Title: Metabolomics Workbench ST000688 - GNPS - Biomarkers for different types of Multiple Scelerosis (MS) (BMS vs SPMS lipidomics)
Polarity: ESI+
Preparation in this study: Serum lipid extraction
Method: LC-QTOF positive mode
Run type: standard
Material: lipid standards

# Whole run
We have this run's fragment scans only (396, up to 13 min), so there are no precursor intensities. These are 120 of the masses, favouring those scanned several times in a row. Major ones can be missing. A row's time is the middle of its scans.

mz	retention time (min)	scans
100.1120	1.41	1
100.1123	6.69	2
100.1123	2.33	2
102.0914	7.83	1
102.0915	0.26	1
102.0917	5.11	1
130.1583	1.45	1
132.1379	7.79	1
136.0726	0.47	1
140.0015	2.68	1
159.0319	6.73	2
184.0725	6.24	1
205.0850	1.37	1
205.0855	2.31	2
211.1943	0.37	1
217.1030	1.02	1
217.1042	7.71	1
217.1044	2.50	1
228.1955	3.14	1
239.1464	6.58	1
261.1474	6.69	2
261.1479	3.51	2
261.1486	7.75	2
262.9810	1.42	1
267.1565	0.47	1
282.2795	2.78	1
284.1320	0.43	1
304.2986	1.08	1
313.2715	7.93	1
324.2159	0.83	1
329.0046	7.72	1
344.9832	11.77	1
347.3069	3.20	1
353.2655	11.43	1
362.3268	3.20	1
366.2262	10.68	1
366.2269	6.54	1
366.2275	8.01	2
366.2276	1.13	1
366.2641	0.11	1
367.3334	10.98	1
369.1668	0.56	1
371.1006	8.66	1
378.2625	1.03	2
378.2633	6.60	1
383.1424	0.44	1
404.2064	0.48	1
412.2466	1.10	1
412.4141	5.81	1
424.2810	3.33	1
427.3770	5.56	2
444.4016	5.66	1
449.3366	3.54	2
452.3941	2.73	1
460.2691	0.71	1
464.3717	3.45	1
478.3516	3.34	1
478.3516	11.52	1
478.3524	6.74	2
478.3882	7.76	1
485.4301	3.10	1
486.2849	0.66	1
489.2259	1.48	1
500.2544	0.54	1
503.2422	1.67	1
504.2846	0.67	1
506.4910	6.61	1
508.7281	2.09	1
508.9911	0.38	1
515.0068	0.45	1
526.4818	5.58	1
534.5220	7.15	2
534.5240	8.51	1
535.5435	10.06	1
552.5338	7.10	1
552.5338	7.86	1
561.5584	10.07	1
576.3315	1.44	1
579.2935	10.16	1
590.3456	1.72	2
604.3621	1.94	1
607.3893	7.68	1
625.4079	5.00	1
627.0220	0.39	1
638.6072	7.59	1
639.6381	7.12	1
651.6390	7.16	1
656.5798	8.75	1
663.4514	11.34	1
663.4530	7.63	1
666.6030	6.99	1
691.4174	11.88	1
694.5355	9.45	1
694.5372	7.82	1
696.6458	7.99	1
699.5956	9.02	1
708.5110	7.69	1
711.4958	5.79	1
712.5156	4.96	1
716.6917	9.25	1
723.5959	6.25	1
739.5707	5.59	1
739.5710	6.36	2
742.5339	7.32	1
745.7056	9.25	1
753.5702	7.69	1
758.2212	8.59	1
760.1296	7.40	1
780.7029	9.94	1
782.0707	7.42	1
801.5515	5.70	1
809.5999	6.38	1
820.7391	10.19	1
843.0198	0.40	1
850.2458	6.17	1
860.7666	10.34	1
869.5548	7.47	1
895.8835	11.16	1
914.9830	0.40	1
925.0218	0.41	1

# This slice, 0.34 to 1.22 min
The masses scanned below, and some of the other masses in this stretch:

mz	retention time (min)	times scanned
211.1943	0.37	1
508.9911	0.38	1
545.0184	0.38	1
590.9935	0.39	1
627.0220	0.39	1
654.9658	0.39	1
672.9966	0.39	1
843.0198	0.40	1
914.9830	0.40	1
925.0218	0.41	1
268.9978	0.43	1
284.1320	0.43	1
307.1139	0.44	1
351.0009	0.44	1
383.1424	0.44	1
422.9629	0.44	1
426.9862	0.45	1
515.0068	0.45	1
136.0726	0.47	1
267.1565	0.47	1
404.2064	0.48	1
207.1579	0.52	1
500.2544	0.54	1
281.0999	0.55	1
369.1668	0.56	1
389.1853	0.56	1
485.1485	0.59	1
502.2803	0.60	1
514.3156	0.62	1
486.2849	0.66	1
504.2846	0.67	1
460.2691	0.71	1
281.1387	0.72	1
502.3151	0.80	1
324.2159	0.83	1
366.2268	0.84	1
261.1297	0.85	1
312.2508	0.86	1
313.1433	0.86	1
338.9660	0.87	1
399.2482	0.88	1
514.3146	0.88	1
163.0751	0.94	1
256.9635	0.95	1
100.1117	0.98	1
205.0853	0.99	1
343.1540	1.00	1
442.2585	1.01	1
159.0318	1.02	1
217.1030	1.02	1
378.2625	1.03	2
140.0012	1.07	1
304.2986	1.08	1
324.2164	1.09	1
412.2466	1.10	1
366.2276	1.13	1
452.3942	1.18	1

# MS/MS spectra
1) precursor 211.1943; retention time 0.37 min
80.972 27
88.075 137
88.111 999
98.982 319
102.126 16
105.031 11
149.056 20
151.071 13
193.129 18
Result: Formula: undetermined. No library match.

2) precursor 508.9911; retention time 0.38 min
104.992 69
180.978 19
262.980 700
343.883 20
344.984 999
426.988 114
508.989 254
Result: Likely inorganic or metal-containing ion.

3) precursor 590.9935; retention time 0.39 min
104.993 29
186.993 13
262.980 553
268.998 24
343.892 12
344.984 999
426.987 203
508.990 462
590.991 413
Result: Likely inorganic or metal-containing ion.

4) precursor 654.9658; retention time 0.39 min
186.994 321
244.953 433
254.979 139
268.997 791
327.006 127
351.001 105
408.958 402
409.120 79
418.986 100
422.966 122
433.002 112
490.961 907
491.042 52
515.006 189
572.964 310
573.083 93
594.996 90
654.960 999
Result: Likely salt cluster ion: C14H21O14ClNa9+.

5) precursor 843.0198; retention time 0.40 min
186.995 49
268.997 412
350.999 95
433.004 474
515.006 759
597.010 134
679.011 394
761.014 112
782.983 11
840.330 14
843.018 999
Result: Likely salt cluster ion: C20H30O20Na11+.

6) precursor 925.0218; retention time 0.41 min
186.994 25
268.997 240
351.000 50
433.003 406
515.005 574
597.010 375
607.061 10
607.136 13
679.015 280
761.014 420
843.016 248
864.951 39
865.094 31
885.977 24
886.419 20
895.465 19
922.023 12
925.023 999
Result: Likely salt cluster ion: C22H33O22Na12+.

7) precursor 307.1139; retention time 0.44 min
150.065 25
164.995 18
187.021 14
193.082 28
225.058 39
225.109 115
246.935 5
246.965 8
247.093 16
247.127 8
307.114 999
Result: Best ion formula, uncertain: C14H20NaO6+.
Annotated peaks: 307.114: C14H20NaO6+ (precursor); 247.093: C12H16NaO4+ (C2H4O2 lost); 225.109: C10H18NaO4+ (C4H2O2 lost); 193.082: C9H14NaO3+; 187.021: C5H8NaO6+
Possible structures for C14H20O6 [M+Na]+ (probability): Pyrenocine l, CCCC(Cc1oc(=O)cc(OC)c1CO)OC(C)=O (0.16); something else (0.84)

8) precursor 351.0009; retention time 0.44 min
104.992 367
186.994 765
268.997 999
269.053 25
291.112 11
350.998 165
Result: Likely salt cluster ion: C8H12O8Na5+.

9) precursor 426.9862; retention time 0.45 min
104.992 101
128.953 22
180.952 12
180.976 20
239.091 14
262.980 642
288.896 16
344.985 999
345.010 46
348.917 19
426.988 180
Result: Likely inorganic or metal-containing ion.

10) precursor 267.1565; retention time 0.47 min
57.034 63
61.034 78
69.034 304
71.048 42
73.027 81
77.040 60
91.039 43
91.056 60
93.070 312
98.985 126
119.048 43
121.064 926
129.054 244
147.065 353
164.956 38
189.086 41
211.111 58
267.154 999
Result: Fragments with one fitting formula: 73.027 C3H5O2+, 69.034 C4H5O+, 57.034 C3H5O+. Formula candidates: C15H23O4+ 0.18. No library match.

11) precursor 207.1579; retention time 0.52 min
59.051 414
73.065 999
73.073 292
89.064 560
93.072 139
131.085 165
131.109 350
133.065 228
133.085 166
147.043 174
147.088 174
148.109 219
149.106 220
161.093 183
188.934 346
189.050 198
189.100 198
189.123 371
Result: Formula: undetermined. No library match.

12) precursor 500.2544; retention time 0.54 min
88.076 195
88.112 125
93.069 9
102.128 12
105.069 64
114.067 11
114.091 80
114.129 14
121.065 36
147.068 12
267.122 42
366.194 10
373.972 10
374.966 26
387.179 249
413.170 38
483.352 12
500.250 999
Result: Fragments with one fitting formula: 114.129 C7H16N+, 88.112 C5H14N+, 88.076 C4H10NO+. Formula: undetermined. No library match.

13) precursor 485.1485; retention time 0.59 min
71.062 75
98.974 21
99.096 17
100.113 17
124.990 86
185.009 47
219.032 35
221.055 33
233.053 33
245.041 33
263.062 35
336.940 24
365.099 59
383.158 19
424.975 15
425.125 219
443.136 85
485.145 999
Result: Neutral losses: C2H2O to 443.136, C2H4O2 to 425.125. Fragments with one fitting formula: 71.062 C3H7N2+. Formula candidates: C23H25N4O6S+ 0.10. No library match.

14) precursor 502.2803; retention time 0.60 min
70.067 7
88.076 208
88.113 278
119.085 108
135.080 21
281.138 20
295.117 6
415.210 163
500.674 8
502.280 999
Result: Fragments with one fitting formula: 119.085 C9H11+, 88.113 C5H14N+, 88.076 C4H10NO+. Formula candidates: C28H40NO7+ 0.18. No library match.

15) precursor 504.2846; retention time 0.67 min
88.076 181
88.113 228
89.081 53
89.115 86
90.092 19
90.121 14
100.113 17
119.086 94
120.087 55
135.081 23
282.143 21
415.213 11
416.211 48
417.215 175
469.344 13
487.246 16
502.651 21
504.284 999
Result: Fragments with one fitting formula: 119.086 C9H11+, 100.113 C6H14N+, 90.092 C4H12NO+, 88.113 C5H14N+, 88.076 C4H10NO+. Formula: undetermined. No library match.

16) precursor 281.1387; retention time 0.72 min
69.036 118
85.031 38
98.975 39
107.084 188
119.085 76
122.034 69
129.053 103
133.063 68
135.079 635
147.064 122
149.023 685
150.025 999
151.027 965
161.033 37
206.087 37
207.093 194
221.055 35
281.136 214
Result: The ion is C15H21O5+. This scan alone may not settle the call. Some main peaks are unassigned, so the spectrum may be mixed.

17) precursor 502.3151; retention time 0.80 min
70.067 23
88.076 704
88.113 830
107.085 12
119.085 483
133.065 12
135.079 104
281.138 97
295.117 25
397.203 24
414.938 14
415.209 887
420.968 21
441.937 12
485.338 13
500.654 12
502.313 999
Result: Formula candidates: C29H44NO6+ 0.50. Under C29H44NO6+: assigned ions: 415.209 C24H31O6+, 281.138 C15H21O5+, 135.079 C9H11O+, 119.085 C9H11+. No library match.

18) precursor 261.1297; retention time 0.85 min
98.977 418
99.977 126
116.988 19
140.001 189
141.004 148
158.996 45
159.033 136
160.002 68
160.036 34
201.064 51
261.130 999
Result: Likely calcium adduct ion: CaC10H25N2OS+.

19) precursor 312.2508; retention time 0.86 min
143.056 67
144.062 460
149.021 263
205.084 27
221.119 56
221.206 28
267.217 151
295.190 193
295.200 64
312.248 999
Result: [M+Na]+ of C16H35NO3; a weak lead is N,N-bis(2-hydroxyethyl)dodecan-1-amine oxide, CCCCCCCCCCCC[N+]([O-])(CCO)CCO or something close to it.

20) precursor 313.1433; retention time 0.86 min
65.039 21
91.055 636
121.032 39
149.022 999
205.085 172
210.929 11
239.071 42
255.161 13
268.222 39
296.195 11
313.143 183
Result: [M+H]+ of C19H20O4; a weak lead is Benzyl butyl phthalate, CCCCOC(=O)c1ccccc1C(=O)OCc1ccccc1 or something close to it.
Annotated peaks: 313.143: C19H21O4+ (precursor); 239.071: C15H11O3+ (C4H10O lost); 205.085: C12H13O3+; 149.022: C8H5O3+; 91.055: C7H7+

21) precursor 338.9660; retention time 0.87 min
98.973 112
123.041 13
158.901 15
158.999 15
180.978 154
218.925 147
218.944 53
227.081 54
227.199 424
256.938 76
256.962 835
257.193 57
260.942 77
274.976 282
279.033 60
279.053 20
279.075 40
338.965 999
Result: Likely inorganic or metal-containing ion.

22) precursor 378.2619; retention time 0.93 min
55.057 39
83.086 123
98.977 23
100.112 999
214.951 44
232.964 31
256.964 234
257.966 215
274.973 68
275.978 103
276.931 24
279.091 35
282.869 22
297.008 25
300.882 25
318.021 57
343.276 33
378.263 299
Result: Ion C22H36NO4+, likely [M+H]+ of C22H35NO4; structure open. Class: Benzene and substituted derivatives.
Annotated peaks: 378.263: C22H36NO4+ (precursor); 100.112: C6H14N+; 83.086: C6H11+

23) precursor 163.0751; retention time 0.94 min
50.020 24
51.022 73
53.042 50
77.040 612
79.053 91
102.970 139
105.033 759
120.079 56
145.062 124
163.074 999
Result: Best ion formula, uncertain: C10H11O2+. This spectrum alone may not be enough to confirm it.

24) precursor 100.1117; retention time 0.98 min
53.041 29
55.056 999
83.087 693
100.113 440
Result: The ion is C6H14N+.

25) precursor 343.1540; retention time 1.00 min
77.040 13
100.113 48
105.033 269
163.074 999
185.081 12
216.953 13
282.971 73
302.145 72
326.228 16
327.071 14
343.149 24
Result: Tentatively Di(propylene glycol) dibenzoate, CC(COCC(C)OC(=O)c1ccccc1)OC(=O)c1ccccc1 (C20H22O5, [M+H]+). Class: Benzene and substituted derivatives.
Annotated peaks: 163.074: C10H11O2+; 105.033: C7H5O+
Possible structures for C20H22O5 [M+H]+ (probability): Di(propylene glycol) dibenzoate, CC(COCC(C)OC(=O)c1ccccc1)OC(=O)c1ccccc1 (0.69); 2-(2-benzoyloxypropoxy)propyl benzoate, CC(COC(=O)c1ccccc1)OCC(C)OC(=O)c1ccccc1 (0.09); 3-(3-benzoyloxypropoxy)propyl benzoate, O=C(OCCCOCCCOC(=O)c1ccccc1)c1ccccc1 (0.08); 2-(1-benzoyloxypropan-2-yloxy)propyl benzoate, CC(COC(=O)c1ccccc1)OC(C)COC(=O)c1ccccc1 (0.08); something else (0.06)

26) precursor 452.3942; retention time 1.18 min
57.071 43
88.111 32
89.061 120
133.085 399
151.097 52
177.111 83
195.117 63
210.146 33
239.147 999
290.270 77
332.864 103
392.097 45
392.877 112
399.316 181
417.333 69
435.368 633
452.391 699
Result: [M+NH4]+ of C24H50O6; a weak lead is CCCCCCCCCCCCCCOCCOCCOCCOCCOCCO or something close to it.
Annotated peaks: 452.391: C24H54NO6+ (precursor); 435.368: C24H51O6+ (NH3 lost); 290.270: C16H36NO3+; 239.147: C10H23O6+; 151.097: C6H15O4+; 57.071: C4H9+
Possible structures for C24H50O6 [M+NH4]+ (probability): CCCCCCCCCCCCCCOCCOCCOCCOCCOCCO (0.25); CCCCCCCCCCCCC(C)OCCOCCOCCOCCOCCO (in silico) (0.05); something else (0.70)

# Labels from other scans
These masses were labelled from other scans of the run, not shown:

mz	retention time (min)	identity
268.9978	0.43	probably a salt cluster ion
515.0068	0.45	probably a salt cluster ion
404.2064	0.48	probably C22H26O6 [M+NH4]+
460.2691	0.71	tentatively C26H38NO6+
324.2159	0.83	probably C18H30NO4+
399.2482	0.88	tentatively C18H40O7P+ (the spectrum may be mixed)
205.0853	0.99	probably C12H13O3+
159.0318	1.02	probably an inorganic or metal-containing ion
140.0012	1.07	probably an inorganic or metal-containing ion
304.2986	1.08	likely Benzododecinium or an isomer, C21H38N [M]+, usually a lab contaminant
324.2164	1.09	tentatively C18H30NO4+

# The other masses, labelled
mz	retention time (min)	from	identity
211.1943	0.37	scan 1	no label
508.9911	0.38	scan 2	probably an inorganic or metal-containing ion
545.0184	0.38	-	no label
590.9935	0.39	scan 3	probably an inorganic or metal-containing ion
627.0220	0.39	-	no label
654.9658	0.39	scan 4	probably a salt cluster ion
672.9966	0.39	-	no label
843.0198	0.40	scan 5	probably a salt cluster ion
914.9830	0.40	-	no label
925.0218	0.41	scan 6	probably a salt cluster ion
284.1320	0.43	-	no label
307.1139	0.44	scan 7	tentatively C14H20NaO6+
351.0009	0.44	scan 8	probably a salt cluster ion
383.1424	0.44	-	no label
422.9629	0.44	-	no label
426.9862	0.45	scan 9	probably an inorganic or metal-containing ion
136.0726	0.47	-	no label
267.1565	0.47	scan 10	no label
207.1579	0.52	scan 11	no label
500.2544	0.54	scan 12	no label
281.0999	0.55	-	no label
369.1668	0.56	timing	probably [M+H-H2O]+ of the molecule that gives 404.2064 (C22H26O6)
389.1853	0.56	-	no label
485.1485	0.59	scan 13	no label
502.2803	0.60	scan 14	no label
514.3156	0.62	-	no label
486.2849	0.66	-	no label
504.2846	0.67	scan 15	no label
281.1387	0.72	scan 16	probably C15H21O5+ (the spectrum may be mixed)
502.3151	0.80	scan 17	no label
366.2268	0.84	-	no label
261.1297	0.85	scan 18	probably a calcium adduct ion
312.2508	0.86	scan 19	tentatively N,N-bis(2-hydroxyethyl)dodecan-1-amine oxide or an isomer, C16H35NO3 [M+Na]+, usually a lab contaminant
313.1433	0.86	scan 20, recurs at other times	tentatively Benzyl butyl phthalate or an isomer, C19H20O4 [M+H]+, usually a lab contaminant (perhaps background, or a peak's tail)
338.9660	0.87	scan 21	probably an inorganic or metal-containing ion
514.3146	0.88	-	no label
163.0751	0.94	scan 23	tentatively C10H11O2+
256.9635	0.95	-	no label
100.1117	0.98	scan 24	probably C6H14N+
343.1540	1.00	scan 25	tentatively Di(propylene glycol) dibenzoate, C20H22O5 [M+H]+, usually a lab contaminant
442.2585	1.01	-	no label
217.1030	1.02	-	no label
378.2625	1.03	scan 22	probably C22H35NO4 [M+H]+
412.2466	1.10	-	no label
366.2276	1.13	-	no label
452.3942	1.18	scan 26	tentatively CCCCCCCCCCCCCCOCCOCCOCCOCCOCCO or an isomer, C24H50O6 [M+NH4]+, usually a lab contaminant

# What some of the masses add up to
- At 0.48 min, 2 masses probably come from one molecule, C22H26O6: 404.2064 [M+NH4]+ and 369.1668 [M+H-H2O]+.